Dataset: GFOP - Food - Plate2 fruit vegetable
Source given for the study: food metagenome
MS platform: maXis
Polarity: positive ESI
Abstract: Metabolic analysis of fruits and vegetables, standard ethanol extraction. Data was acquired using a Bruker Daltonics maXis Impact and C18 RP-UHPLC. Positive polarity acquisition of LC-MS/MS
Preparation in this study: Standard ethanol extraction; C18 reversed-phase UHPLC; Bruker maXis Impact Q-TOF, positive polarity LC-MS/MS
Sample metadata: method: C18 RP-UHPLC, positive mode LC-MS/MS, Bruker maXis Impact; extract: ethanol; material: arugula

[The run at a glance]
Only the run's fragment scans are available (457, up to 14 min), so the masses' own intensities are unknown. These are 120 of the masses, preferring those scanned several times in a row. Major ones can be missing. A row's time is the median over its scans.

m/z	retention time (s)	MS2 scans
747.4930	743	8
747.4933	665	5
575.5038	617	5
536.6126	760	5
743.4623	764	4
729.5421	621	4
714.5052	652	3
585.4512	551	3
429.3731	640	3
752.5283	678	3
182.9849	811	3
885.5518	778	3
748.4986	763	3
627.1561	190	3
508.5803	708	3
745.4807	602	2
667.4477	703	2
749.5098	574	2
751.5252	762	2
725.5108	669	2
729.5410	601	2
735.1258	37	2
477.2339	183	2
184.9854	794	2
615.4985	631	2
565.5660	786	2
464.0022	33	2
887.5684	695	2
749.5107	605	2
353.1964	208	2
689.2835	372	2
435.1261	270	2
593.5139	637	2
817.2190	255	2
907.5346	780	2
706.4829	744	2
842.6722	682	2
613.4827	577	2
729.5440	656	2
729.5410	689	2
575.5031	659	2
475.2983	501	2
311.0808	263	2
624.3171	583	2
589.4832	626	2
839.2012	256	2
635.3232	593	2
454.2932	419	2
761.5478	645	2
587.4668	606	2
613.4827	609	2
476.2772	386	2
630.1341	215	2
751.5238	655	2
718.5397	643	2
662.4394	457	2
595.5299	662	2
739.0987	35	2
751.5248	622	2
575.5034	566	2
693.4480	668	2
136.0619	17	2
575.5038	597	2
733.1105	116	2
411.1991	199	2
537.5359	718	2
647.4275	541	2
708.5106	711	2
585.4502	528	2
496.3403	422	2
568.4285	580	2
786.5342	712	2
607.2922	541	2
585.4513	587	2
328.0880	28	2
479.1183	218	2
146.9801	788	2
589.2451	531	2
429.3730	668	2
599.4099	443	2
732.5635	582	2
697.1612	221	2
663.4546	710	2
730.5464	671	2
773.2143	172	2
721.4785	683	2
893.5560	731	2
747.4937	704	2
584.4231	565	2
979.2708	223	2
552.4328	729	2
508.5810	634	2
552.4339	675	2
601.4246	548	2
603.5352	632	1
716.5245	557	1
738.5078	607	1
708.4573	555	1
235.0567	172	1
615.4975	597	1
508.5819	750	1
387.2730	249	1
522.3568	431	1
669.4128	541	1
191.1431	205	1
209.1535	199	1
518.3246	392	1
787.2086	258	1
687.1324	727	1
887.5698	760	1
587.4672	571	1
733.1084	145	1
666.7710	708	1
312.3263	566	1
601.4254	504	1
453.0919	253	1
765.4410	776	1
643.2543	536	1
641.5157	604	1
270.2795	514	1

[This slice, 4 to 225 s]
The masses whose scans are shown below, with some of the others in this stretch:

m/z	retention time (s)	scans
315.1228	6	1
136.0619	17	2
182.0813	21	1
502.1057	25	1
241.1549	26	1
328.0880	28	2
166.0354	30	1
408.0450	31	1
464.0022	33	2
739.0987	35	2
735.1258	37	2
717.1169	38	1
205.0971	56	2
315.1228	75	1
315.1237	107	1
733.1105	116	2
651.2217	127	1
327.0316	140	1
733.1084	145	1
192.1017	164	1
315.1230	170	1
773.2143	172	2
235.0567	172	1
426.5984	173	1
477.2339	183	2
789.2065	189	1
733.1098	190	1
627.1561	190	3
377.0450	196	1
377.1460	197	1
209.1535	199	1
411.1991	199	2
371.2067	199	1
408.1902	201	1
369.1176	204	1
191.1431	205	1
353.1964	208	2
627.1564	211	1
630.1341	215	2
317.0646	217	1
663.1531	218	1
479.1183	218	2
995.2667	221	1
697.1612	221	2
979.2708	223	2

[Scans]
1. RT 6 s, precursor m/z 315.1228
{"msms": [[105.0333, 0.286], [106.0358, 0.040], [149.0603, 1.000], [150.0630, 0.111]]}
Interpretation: Likely Diethylene glycol dibenzoate, O=C(OCCOCCOC(=O)c1ccccc1)c1ccccc1 or a close isomer (C18H18O5, [M+H]+). Confidence 0.89.
Peaks: m/z 149.0603 C9H9O2+ | m/z 105.0333 C7H5O+
Candidates for C18H18O5 [M+H]+, with the chance of each: 42% Diethylene glycol dibenzoate, O=C(OCCOCCOC(=O)c1ccccc1)c1ccccc1 | 58% something else

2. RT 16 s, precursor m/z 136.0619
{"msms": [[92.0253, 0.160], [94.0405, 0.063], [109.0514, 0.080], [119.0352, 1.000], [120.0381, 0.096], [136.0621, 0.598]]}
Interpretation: The ion is C5H6N5+. Confidence 1.00.
Peaks: m/z 136.0621 C5H6N5+ (precursor) | m/z 119.0352 C5H3N4+ loss of NH3 | m/z 109.0514 C4H5N4+ loss of HCN | m/z 94.0405 C4H4N3+ loss of CH2N2 | m/z 92.0253 C4H2N3+ loss of CH4N2

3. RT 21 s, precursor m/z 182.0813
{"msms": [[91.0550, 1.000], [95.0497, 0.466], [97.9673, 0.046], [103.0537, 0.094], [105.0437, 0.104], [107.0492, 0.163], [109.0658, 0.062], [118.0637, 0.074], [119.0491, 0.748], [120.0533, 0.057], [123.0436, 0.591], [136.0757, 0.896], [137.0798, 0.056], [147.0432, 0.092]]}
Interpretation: C9H11NO3, seen as [M+H]+. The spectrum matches Tyrosine, NC(Cc1ccc(O)cc1)C(=O)O (MSI level 2). Belongs to Carboxylic acids and derivatives.
Peaks: m/z 147.0432 C9H7O2+ loss of H2O + NH3 | m/z 136.0757 C8H10NO+ tyrosine immonium | m/z 123.0436 C7H7O2+ loss of C2H5NO | m/z 119.0491 C8H7O+ loss of CH5NO2 | m/z 109.0658 C7H9O+ loss of C2H3NO2 | m/z 107.0492 C7H7O+ hydroxybenzyl | m/z 103.0537 C8H7+ loss of CH5NO3 | m/z 95.0497 C6H7O+ loss of C3H5NO2 | m/z 91.0550 C7H7+ benzyl/tropylium

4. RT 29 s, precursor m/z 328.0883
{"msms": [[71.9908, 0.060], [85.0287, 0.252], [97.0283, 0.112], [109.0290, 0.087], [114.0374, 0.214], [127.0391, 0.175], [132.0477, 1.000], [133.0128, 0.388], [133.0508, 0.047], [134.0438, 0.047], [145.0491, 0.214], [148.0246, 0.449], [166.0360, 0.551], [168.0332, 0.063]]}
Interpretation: C11H22NO6S2+; most likely C11H21NO6S2 as [M+H]+. No structure assigned. Confidence 0.94. Likely class: Organooxygen compounds.
Peaks: m/z 168.0332 C4H10NO4S+ | m/z 166.0360 C5H12NOS2+ | m/z 148.0246 C5H10NS2+ | m/z 145.0491 C6H9O4+ | m/z 133.0128 C4H5O5+ | m/z 132.0477 C5H10NOS+ | m/z 127.0391 C6H7O3+ | m/z 114.0374 C5H8NS+ | m/z 109.0290 C6H5O2+ | m/z 97.0283 C5H5O2+ | m/z 85.0287 C4H5O2+ | m/z 71.9908 C2H2NS+

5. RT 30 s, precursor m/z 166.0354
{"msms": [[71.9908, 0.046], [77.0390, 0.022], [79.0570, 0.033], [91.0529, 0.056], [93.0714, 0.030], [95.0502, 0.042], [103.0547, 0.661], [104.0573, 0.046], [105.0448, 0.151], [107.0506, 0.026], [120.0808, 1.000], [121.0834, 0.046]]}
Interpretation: Small ions: 105.0448 C6H5N2+. No formula scored well. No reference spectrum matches.

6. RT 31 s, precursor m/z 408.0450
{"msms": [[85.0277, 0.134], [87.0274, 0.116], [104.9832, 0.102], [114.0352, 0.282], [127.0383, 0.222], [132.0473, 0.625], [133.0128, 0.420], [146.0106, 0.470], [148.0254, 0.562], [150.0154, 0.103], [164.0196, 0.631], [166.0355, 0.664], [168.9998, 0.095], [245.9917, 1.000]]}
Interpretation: Likely 3-Methylthio-n-propyl glucosinolate, CSCCCC(=NOS(=O)(=O)O)SC1OC(CO)C(O)C(O)C1O or a close isomer (C11H21NO9S3, [M+H]+). Confidence 0.76. Likely class: Organooxygen compounds.
Peaks: m/z 148.0254 C5H10NS2+ | m/z 133.0128 C4H5O5+ | m/z 132.0473 C5H10NOS+ | m/z 127.0383 C6H7O3+ | m/z 104.9832 C3H5S2+ | m/z 85.0277 C4H5O2+
Candidates for C11H21NO9S3 [M+H]+, with the chance of each: 47% 3-Methylthio-n-propyl glucosinolate, CSCCCC(=NOS(=O)(=O)O)SC1OC(CO)C(O)C(O)C1O | 11% CSCCCC(=NOS(=O)(=O)O)SC1OC(O)C(O)C(O)C1CO | 8% O=S(=O)(O)ON=C(CCCCS)SC1OC(CO)C(O)C(O)C1O | 34% something else

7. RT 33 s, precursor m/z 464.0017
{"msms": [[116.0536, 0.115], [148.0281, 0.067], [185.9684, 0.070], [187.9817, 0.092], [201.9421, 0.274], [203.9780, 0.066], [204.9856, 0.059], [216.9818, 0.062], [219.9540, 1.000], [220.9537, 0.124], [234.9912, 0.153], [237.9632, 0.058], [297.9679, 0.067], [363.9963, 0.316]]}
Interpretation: Reads as inorganic or metal-containing ion. Confidence 0.80.

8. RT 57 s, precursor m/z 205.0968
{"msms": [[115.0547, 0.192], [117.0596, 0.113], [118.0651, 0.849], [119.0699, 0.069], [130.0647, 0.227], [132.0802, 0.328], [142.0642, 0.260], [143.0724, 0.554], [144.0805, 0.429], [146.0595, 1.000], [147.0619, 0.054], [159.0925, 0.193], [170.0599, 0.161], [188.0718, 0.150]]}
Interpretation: Neutral formula C11H12N2O2 ([M+H]+); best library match Tryptophan, SMILES c12ccccc1c(CC(N)C(=O)O)c[nH]2.
Peaks: m/z 170.0599 C11H8NO+ loss of H2O + NH3 | m/z 159.0925 C10H11N2+ tryptophan immonium | m/z 146.0595 C9H8NO+ loss of C2H5NO | m/z 144.0805 C10H10N+ loss of CH3NO2 | m/z 143.0724 C10H9N+• | m/z 132.0802 C9H10N+ loss of C2H3NO2 | m/z 130.0647 C9H8N+ indolylmethyl (quinolinium) | m/z 118.0651 C8H8N+ loss of C3H5NO2 | m/z 115.0547 C9H7+ loss of C2H6N2O2

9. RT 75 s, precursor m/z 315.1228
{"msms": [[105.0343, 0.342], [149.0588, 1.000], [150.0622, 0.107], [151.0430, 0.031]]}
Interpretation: Best ion formula, uncertain: C18H19O5+. This scan alone may not settle the call. Confidence 0.72.
Peaks: m/z 149.0588 C9H9O2+ | m/z 105.0343 C7H5O+

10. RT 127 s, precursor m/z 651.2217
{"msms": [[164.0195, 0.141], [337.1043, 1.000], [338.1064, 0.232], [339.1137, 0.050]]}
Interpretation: Best ion formula, uncertain: C36H36NaO10+. Confidence 0.83.
Peaks: m/z 337.1043 C18H18NaO5+

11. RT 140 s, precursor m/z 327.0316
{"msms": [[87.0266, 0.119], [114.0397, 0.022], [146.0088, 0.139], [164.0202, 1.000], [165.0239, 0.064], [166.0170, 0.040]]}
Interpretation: Possibly a dimer of the ion at 164.0202. Formula candidates: C9H15N2O7S2+, score 0.16. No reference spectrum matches.

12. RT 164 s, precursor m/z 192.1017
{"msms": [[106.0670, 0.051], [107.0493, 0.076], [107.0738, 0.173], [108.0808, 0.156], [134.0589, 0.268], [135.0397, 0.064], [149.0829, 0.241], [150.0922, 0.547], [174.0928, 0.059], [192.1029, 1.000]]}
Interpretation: The ion is C11H14NO2+. Confidence 1.00.
Peaks: m/z 192.1029 C11H14NO2+ (precursor) | m/z 150.0922 C9H12NO+ loss of C2H2O | m/z 149.0829 C9H11NO+• | m/z 108.0808 C7H10N+ loss of C4H4O2 | m/z 107.0738 C7H9N+• | m/z 107.0493 C7H7O+ loss of C4H7NO

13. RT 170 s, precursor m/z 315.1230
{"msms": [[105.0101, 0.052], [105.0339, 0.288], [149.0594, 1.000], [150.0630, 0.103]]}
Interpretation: Likely Diethylene glycol dibenzoate, O=C(OCCOCCOC(=O)c1ccccc1)c1ccccc1 or a close isomer (C18H18O5, [M+H]+). Confidence 0.89.
Peaks: m/z 149.0594 C9H9O2+ | m/z 105.0339 C7H5O+
Candidates for C18H18O5 [M+H]+, with the chance of each: 42% Diethylene glycol dibenzoate, O=C(OCCOCCOC(=O)c1ccccc1)c1ccccc1 | 58% something else

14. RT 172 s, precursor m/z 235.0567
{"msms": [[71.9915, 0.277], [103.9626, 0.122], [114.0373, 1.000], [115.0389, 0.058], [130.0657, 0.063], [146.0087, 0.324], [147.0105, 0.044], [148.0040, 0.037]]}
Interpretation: C8H15N2O2S2+; most likely C8H14N2O2S2 as [M+H]+. No structure assigned. Confidence 0.78.
Peaks: m/z 146.0087 C5H8NS2+ loss of C3H7NO2 | m/z 114.0373 C5H8NS+ | m/z 103.9626 C2H2NS2+
Candidates for C8H14N2O2S2 [M+H]+, with the chance of each: 13% NC(CSC(=S)N1CCCC1)C(=O)O (in silico) | 7% NC(CSCCCCN=C=S)C(=O)O (in silico) | 80% something else

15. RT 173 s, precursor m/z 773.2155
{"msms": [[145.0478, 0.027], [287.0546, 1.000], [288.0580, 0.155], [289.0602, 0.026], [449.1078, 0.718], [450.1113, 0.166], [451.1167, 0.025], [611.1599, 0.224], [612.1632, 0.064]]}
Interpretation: The ion is C33H41O21+. Confidence 1.00.
Peaks: m/z 611.1599 C27H31O16+ | m/z 449.1078 C21H21O11+ | m/z 287.0546 C15H11O6+

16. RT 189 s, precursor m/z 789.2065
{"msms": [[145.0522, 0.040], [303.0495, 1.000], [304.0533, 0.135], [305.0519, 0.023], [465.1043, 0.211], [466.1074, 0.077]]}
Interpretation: The ion is C33H41O22+. Confidence 0.99. Likely class: Flavonoids.
Peaks: m/z 465.1043 C21H21O12+ | m/z 303.0495 C15H11O7+

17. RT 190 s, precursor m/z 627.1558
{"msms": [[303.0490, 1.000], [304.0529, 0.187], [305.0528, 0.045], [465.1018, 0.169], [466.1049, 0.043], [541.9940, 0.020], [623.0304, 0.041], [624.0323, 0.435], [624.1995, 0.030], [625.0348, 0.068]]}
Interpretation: The ion is C27H31O17+. Confidence 0.99.
Peaks: m/z 465.1018 C21H21O12+ | m/z 303.0490 C15H11O7+
Candidates, with the chance of each: 13% Delphinidin 3,5-diglucoside, OCC1OC(Oc2cc3c(OC4OC(CO)C(O)C(O)C4O)cc(O)cc3[o+]c2-c2cc(O)c(O)c(O)c2)C(O)C(O)C1O as [M]+ | 8% q-Gal-glu, O=c1c(OC2OC(CO)C(O)C(O)C2O)c(-c2ccc(O)c(O)c2)oc2cc(OC3OC(CO)C(O)C(O)C3O)cc(O)c12 as [M+H]+ | 79% something else

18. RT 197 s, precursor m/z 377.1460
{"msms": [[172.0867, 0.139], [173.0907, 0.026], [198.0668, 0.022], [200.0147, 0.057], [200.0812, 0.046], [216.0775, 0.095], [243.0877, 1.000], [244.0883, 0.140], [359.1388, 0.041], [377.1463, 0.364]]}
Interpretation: Level 2: Riboflavin | C17H20N4O6 | [M+H]+ | c1c(C)c(C)cc2c1nc1c(=O)[nH]c(=O)nc-1n2CC(O)C(O)C(O)CO.
Peaks: m/z 377.1463 C17H21N4O6+ (precursor) | m/z 243.0877 C12H11N4O2+ | m/z 200.0812 C11H10N3O+ | m/z 198.0668 C11H8N3O+ | m/z 172.0867 C10H10N3+

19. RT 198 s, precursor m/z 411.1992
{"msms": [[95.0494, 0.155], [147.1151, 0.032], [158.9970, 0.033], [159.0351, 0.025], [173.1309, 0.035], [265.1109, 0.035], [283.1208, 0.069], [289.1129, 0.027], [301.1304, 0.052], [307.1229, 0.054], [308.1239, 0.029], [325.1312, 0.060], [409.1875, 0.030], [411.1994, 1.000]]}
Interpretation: The ion is C19H32NaO8+. This scan alone may not settle the call.

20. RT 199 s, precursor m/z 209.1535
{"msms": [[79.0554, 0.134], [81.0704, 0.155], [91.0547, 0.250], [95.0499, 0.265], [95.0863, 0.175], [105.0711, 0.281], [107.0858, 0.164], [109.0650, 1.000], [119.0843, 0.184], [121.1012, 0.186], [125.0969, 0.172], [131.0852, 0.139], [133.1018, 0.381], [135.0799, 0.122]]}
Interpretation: The ion is C13H21O2+. Confidence 1.00.
Peaks: m/z 135.0799 C9H11O+ loss of C4H10O | m/z 133.1018 C10H13+ loss of C3H8O2 | m/z 131.0852 C10H11+ | m/z 125.0969 C8H13O+ loss of C5H8O | m/z 121.1012 C9H13+ loss of C4H8O2 | m/z 109.0650 C7H9O+ | m/z 107.0858 C8H11+ | m/z 95.0863 C7H11+ | m/z 95.0499 C6H7O+ | m/z 91.0547 C7H7+ | m/z 81.0704 C6H9+

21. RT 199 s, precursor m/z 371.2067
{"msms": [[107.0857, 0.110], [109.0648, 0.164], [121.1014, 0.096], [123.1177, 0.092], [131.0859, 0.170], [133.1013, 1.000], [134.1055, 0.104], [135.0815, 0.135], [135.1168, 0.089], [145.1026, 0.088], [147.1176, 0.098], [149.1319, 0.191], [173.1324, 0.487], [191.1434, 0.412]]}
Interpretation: C19H31O7+; most likely C19H30O7 as [M+H]+. No structure assigned. Confidence 0.82. Likely class: Prenol lipids.
Peaks: m/z 191.1434 C13H19O+ | m/z 173.1324 C13H17+ | m/z 149.1319 C11H17+ | m/z 147.1176 C11H15+ | m/z 135.1168 C10H15+ | m/z 133.1013 C10H13+ | m/z 131.0859 C10H11+ | m/z 123.1177 C9H15+ | m/z 121.1014 C9H13+ | m/z 109.0648 C7H9O+ | m/z 107.0857 C8H11+

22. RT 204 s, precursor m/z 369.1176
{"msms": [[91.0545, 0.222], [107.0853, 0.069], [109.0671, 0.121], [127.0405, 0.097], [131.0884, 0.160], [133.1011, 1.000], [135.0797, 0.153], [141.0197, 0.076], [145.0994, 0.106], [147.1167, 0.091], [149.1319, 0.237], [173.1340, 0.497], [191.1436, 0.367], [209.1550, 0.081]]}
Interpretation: Best ion formula, uncertain: C17H21O9+. This ion alone may not settle the call. Confidence 0.75.
Peaks: m/z 191.1436 C13H19O+ | m/z 149.1319 C11H17+ | m/z 147.1167 C11H15+ | m/z 135.0797 C9H11O+ | m/z 133.1011 C10H13+ | m/z 107.0853 C8H11+ | m/z 91.0545 C7H7+

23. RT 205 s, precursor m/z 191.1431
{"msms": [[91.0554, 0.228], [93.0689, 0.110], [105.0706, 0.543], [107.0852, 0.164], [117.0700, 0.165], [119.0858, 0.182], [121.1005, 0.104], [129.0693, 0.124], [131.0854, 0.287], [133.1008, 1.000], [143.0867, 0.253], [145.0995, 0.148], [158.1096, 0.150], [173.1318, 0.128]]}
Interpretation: The ion is C13H19O+. Confidence 1.00.
Peaks: m/z 173.1318 C13H17+ loss of H2O | m/z 158.1096 C12H14+• | m/z 133.1008 C10H13+ loss of C3H6O | m/z 131.0854 C10H11+ loss of C3H8O | m/z 129.0693 C10H9+ | m/z 121.1005 C9H13+ loss of C4H6O | m/z 119.0858 C9H11+ loss of C4H8O | m/z 117.0700 C9H9+ loss of C4H10O | m/z 107.0852 C8H11+ loss of C5H8O | m/z 105.0706 C8H9+ loss of C5H10O

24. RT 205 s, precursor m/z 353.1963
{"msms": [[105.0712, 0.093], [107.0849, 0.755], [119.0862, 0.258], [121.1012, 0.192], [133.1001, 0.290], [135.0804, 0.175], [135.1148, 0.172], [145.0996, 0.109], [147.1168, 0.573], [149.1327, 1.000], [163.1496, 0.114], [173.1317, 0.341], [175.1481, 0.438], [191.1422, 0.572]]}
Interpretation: The ion is C19H29O6+. Confidence 1.00.
Peaks: m/z 191.1422 C13H19O+ | m/z 175.1481 C13H19+ | m/z 173.1317 C13H17+ | m/z 149.1327 C11H17+ | m/z 147.1168 C11H15+ | m/z 135.0804 C9H11O+ | m/z 121.1012 C9H13+ | m/z 119.0862 C9H11+ | m/z 107.0849 C8H11+

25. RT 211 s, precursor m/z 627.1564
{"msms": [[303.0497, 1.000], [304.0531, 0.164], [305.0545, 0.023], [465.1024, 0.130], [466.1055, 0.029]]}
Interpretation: The ion is C27H31O17+. Confidence 0.99.
Peaks: m/z 465.1024 C21H21O12+ | m/z 303.0497 C15H11O7+
Candidates, with the chance of each: 12% Delphinidin 3,5-diglucoside, OCC1OC(Oc2cc3c(OC4OC(CO)C(O)C(O)C4O)cc(O)cc3[o+]c2-c2cc(O)c(O)c(O)c2)C(O)C(O)C1O as [M]+ | 8% q-Gal-glu, O=c1c(OC2OC(CO)C(O)C(O)C2O)c(-c2ccc(O)c(O)c2)oc2cc(OC3OC(CO)C(O)C(O)C3O)cc(O)c12 as [M+H]+ | 80% something else

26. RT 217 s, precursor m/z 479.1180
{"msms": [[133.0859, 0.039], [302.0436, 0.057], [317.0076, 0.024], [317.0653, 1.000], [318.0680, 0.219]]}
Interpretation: The ion is C22H23O12+. Confidence 1.00. Likely class: Flavonoids.
Peaks: m/z 317.0653 C16H13O7+

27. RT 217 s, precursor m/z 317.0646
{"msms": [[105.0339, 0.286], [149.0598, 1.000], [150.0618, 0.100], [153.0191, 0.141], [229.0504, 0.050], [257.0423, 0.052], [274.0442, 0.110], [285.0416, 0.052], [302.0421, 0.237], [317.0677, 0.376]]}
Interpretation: The ion is C16H13O7+. Confidence 1.00. Likely class: Flavonoids. May be an in-source fragment.
Peaks: m/z 317.0677 C16H13O7+ (precursor) | m/z 302.0421 C15H10O7+• | m/z 229.0504 C13H9O4+ loss of C3H4O3 | m/z 153.0191 C7H5O4+ | m/z 149.0598 C9H9O2+ | m/z 105.0339 C7H5O+

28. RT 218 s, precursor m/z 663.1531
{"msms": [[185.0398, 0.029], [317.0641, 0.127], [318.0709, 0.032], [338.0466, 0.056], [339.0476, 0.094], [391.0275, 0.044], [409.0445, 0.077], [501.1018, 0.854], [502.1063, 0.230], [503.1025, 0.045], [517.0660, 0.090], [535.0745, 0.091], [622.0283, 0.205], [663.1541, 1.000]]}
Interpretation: [M+Na]+ of C28H32O17: Isorhamnetin-3,7-di-O-glucoside, COc1cc(-c2oc3cc(OC4OC(CO)C(O)C(O)C4O)cc(O)c3c(=O)c2OC2OC(CO)C(O)C(O)C2O)ccc1O, or an isomer much like it. Confidence 0.93. Likely class: Flavonoids.
Peaks: m/z 663.1541 C28H32NaO17+ (precursor) | m/z 391.0275 C15H12NaO11+ | m/z 339.0476 C16H12NaO7+ | m/z 317.0641 C14H14NaO7+
Candidates for C28H32O17 [M+Na]+, with the chance of each: 10% Isorhamnetin-3,7-di-O-glucoside, COc1cc(-c2oc3cc(OC4OC(CO)C(O)C(O)C4O)cc(O)c3c(=O)c2OC2OC(CO)C(O)C(O)C2O)ccc1O | 5% COc1ccc(-c2cc(=O)c3c(O)c(OC4OC(CO)C(O)C(O)C4O)c(O)c(OC4OC(CO)C(O)C(O)C4O)c3o2)cc1 | 4% COc1cc(-c2oc3cc(O)cc(O)c3c(=O)c2OC2OC(CO)C(O)C(O)C2O)ccc1OC1OC(CO)C(O)C(O)C1O | 81% something else

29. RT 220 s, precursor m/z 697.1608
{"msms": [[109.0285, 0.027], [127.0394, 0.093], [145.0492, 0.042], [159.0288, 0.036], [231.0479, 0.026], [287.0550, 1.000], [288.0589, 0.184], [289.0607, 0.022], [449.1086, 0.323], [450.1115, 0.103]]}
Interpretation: C30H33O19+; most likely C30H32O19 as [M+H]+. No structure assigned. Confidence 0.96. Likely class: Flavonoids.
Peaks: m/z 449.1086 C21H21O11+ | m/z 287.0550 C15H11O6+ | m/z 145.0492 C6H9O4+ | m/z 127.0394 C6H7O3+
Candidates for C30H32O19 [M+H]+, with the chance of each: 9% O=C(O)CC(=O)OCC1OC(OCC2OC(Oc3c(-c4ccc(O)cc4)oc4cc(O)cc(O)c4c3=O)C(O)C(O)C2O)C(O)C(O)C1O (in silico) | 4% O=C(O)CC(=O)OCC1OC(Oc2c(-c3ccc(OC4OC(CO)C(O)C(O)C4O)cc3)oc3cc(O)cc(O)c3c2=O)C(O)C(O)C1O (in silico) | 4% Kaempferol 3-(6''-malonylglucoside)-7-glucoside, O=C(O)CC(=O)OCC1OC(Oc2c(-c3ccc(O)cc3)oc3cc(OC4OC(CO)C(O)C(O)C4O)cc(O)c3c2=O)C(O)C(O)C1O | 83% something else

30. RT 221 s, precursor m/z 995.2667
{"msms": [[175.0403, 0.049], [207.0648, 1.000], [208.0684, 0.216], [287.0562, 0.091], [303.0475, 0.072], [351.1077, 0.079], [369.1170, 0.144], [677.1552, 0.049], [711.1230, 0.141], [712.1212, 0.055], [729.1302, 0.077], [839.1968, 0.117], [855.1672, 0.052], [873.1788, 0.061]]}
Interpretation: C44H51O26+; most likely C44H50O26 as [M+H]+. No structure assigned. Confidence 0.91. Likely class: Flavonoids.
Peaks: m/z 729.1302 C33H29O19+ | m/z 711.1230 C26H31O23+ | m/z 677.1552 C27H33O20+ | m/z 369.1170 C17H21O9+ | m/z 351.1077 C17H19O8+ | m/z 287.0562 C15H11O6+ | m/z 207.0648 C11H11O4+
Candidates for C44H50O26 [M+H]+, with the chance of each: 13% COc1cc(C=CC(=O)OC2C(OC3C(Oc4c(-c5ccc(O)c(O)c5)oc5cc(OC6OC(CO)C(O)C(O)C6O)cc(O)c5c4=O)OC(CO)C(O)C3O)OC(CO)C(O)C2O)cc(OC)c1O | 7% COc1cc(C=CC(=O)OCC2OC(OC3C(Oc4c(-c5ccc(O)c(O)c5)oc5cc(OC6OC(CO)C(O)C(O)C6O)cc(O)c5c4=O)OC(CO)C(O)C3O)C(O)C(O)C2O)cc(OC)c1O | 6% COc1cc(C=CC(=O)OC2C(OCC3OC(Oc4cc(O)c5c(=O)c(OC6OC(CO)C(O)C(O)C6O)c(-c6ccc(O)c(O)c6)oc5c4)C(O)C(O)C3O)OC(CO)C(O)C2O)cc(OC)c1O | 3% COc1cc(C=CC(=O)OCC2OC(OC3C(Oc4c(-c5ccc(O)c(O)c5)oc5cc(O)cc(O)c5c4=O)OC(CO)C(O)C3O)C(OC3OC(CO)C(O)C(O)C3O)C(O)C2O)cc(OC)c1O (in silico) | 71% something else

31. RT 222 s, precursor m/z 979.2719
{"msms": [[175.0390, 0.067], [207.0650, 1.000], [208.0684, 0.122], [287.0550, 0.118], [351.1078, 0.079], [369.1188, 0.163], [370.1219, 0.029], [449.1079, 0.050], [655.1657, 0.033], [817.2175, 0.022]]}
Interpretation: [M+H]+ of C44H50O25; a weak lead is COc1cc(C=CC(=O)OC2C(OC3C(Oc4c(-c5ccc(O)cc5)oc5cc(OC6OC(CO)C(O)C(O)C6O)cc(O)c5c4=O)OC(CO)C(O)C3O)OC(CO)C(O)C2O)cc(OC)c1O or something close to it. Confidence 0.53. Likely class: Flavonoids.
Peaks: m/z 449.1079 C21H21O11+ | m/z 369.1188 C17H21O9+ | m/z 351.1078 C17H19O8+ | m/z 287.0550 C15H11O6+ | m/z 207.0650 C11H11O4+ | m/z 175.0390 C10H7O3+
Candidates for C44H50O25 [M+H]+, with the chance of each: 11% COc1cc(C=CC(=O)OC2C(OC3C(Oc4c(-c5ccc(O)cc5)oc5cc(OC6OC(CO)C(O)C(O)C6O)cc(O)c5c4=O)OC(CO)C(O)C3O)OC(CO)C(O)C2O)cc(OC)c1O | 10% COc1cc(C=CC(=O)OC2C(Oc3c(-c4ccc(O)cc4)oc4cc(OC5OC(CO)C(O)C(O)C5OC5OC(CO)C(O)C(O)C5O)cc(O)c4c3=O)OC(CO)C(O)C2O)cc(OC)c1O | 4% COc1cc(C=CC(=O)OCC2OC(OC3C(Oc4c(-c5ccc(O)cc5)oc5cc(OC6OC(CO)C(O)C(O)C6O)cc(O)c5c4=O)OC(CO)C(O)C3O)C(O)C(O)C2O)cc(OC)c1O | 75% something else

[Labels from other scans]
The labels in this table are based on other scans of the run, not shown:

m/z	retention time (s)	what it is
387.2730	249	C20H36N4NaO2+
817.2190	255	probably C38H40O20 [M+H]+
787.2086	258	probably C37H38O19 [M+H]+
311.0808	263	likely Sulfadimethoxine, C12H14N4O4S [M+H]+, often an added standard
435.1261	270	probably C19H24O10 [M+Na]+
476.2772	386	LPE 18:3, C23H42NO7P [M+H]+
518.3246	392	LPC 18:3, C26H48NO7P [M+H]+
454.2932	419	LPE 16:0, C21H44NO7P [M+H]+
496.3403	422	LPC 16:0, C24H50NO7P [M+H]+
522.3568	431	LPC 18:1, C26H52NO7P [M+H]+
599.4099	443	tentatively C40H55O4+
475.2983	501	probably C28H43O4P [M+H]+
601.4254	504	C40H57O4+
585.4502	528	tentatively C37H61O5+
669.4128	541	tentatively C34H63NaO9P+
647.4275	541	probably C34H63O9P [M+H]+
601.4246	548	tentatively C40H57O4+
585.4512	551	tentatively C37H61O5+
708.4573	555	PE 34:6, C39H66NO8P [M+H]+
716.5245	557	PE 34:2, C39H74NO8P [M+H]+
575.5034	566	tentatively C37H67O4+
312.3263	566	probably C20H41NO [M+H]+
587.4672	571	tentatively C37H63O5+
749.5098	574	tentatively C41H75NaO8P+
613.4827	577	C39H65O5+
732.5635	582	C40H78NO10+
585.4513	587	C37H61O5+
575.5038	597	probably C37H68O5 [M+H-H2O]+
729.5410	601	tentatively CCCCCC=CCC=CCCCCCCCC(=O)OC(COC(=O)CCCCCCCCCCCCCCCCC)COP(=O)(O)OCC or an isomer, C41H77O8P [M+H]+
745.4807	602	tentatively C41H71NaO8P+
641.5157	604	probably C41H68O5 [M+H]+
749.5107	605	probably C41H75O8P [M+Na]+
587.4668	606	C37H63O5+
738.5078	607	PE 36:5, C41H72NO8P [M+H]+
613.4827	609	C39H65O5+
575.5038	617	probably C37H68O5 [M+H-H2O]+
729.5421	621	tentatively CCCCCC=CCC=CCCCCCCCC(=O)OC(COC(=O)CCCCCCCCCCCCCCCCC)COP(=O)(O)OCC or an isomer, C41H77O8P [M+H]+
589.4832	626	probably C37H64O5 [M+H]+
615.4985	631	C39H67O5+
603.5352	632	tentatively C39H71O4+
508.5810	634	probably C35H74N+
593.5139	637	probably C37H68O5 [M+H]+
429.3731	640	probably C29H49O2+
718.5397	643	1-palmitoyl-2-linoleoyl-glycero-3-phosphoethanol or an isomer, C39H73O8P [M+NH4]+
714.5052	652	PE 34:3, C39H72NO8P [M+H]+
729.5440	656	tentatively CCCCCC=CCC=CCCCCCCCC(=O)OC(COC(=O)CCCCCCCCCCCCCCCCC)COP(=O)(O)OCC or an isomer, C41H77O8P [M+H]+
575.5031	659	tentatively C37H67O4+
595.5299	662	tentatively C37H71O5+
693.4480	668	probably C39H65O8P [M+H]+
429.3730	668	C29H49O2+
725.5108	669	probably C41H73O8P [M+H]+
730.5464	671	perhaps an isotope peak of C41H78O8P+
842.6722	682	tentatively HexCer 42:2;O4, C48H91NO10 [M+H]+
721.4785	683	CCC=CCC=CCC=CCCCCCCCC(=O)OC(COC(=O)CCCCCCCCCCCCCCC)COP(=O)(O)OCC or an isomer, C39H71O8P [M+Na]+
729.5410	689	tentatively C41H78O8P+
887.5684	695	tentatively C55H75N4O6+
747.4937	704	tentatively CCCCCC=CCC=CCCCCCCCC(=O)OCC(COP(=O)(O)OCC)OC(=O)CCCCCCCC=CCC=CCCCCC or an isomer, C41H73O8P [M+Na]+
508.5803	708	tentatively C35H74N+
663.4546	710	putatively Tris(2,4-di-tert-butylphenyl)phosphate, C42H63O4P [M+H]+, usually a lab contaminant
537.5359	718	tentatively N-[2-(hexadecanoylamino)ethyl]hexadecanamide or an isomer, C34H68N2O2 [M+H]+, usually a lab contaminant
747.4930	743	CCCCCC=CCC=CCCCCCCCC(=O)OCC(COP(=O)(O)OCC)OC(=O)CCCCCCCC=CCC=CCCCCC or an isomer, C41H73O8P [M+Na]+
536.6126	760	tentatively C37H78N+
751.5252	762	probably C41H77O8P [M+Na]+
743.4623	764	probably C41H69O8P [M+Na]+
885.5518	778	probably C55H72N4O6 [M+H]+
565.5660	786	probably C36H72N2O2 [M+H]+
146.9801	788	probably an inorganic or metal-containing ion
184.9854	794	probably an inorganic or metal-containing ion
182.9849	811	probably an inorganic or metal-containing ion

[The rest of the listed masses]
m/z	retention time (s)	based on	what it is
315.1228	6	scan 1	likely Diethylene glycol dibenzoate or an isomer, C18H18O5 [M+H]+, usually a lab contaminant
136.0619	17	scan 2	C5H6N5+
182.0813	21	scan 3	putatively Tyrosine, C9H11NO3 [M+H]+
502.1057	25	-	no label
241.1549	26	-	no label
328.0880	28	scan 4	probably C11H21NO6S2 [M+H]+
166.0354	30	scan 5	no label
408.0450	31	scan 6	likely 3-Methylthio-n-propyl glucosinolate or an isomer, C11H21NO9S3 [M+H]+
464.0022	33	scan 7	probably an inorganic or metal-containing ion
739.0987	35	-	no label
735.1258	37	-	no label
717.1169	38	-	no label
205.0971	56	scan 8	putatively Tryptophan, C11H12N2O2 [M+H]+
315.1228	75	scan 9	tentatively C18H19O5+
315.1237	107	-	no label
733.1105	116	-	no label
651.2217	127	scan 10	tentatively C36H36NaO10+
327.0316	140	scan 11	no label
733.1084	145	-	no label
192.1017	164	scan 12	C11H14NO2+
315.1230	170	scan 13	likely Diethylene glycol dibenzoate or an isomer, C18H18O5 [M+H]+, usually a lab contaminant
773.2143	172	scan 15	C33H41O21+
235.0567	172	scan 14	probably C8H14N2O2S2 [M+H]+
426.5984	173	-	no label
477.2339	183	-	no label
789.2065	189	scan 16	C33H41O22+
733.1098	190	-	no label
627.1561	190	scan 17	C27H31O17+
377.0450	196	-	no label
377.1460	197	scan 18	putatively Riboflavin, C17H20N4O6 [M+H]+
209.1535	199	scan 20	C13H21O2+
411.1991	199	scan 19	probably C19H32NaO8+
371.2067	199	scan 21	probably C19H30O7 [M+H]+
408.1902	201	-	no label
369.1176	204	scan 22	tentatively C17H21O9+
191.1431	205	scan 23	C13H19O+
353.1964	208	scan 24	C19H29O6+
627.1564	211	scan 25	C27H31O17+
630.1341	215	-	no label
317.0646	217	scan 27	C16H13O7+
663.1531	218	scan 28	Isorhamnetin-3,7-di-O-glucoside or an isomer, C28H32O17 [M+Na]+
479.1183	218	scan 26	C22H23O12+
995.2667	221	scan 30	probably C44H50O26 [M+H]+
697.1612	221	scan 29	probably C30H32O19 [M+H]+
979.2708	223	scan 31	tentatively COc1cc(C=CC(=O)OC2C(OC3C(Oc4c(-c5ccc(O)cc5)oc5cc(OC6OC(CO)C(O)C(O)C6O)cc(O)c5c4=O)OC(CO)C(O)C3O)OC(CO)C(O)C2O)cc(OC)c1O or an isomer, C44H50O25 [M+H]+
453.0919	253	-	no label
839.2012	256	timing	probably [M+Na]+ of the molecule that gives 817.2190 (C38H40O20)
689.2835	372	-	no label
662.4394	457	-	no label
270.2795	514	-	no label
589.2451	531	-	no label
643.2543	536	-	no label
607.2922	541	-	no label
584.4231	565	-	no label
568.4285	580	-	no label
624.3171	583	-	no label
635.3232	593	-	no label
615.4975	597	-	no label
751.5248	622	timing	probably [M+Na]+ of the molecule that gives 729.5421 (C41H77O8P)
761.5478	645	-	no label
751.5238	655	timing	probably [M+Na]+ of the molecule that gives 729.5440 (C41H77O8P)
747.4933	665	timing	probably [M+Na]+ of the molecule that gives 725.5108 (C41H73O8P)
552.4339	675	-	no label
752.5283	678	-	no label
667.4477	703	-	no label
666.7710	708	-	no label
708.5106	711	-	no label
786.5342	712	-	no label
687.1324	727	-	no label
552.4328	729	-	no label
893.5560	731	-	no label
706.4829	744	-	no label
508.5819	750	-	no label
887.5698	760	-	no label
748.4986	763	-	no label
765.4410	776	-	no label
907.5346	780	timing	probably [M+Na]+ of the molecule that gives 885.5518 (C55H72N4O6)

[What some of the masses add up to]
- At 255 s, 2 masses probably come from one molecule, C38H40O20: 817.2190 [M+H]+ and 839.2012 [M+Na]+.
- At 621 s, 2 masses probably come from one molecule, tentatively CCCCCC=CCC=CCCCCCCCC(=O)OC(COC(=O)CCCCCCCCCCCCCCCCC)COP(=O)(O)OCC or an isomer (C41H77O8P): 729.5421 [M+H]+ and 751.5248 [M+Na]+.
- At 656 s, 2 masses probably come from one molecule, tentatively CCCCCC=CCC=CCCCCCCCC(=O)OC(COC(=O)CCCCCCCCCCCCCCCCC)COP(=O)(O)OCC or an isomer (C41H77O8P): 729.5440 [M+H]+ and 751.5238 [M+Na]+.
- At 669 s, 2 masses probably come from one molecule, C41H73O8P: 725.5108 [M+H]+ and 747.4933 [M+Na]+.
- At 778 s, 2 masses probably come from one molecule, C55H72N4O6: 885.5518 [M+H]+ and 907.5346 [M+Na]+.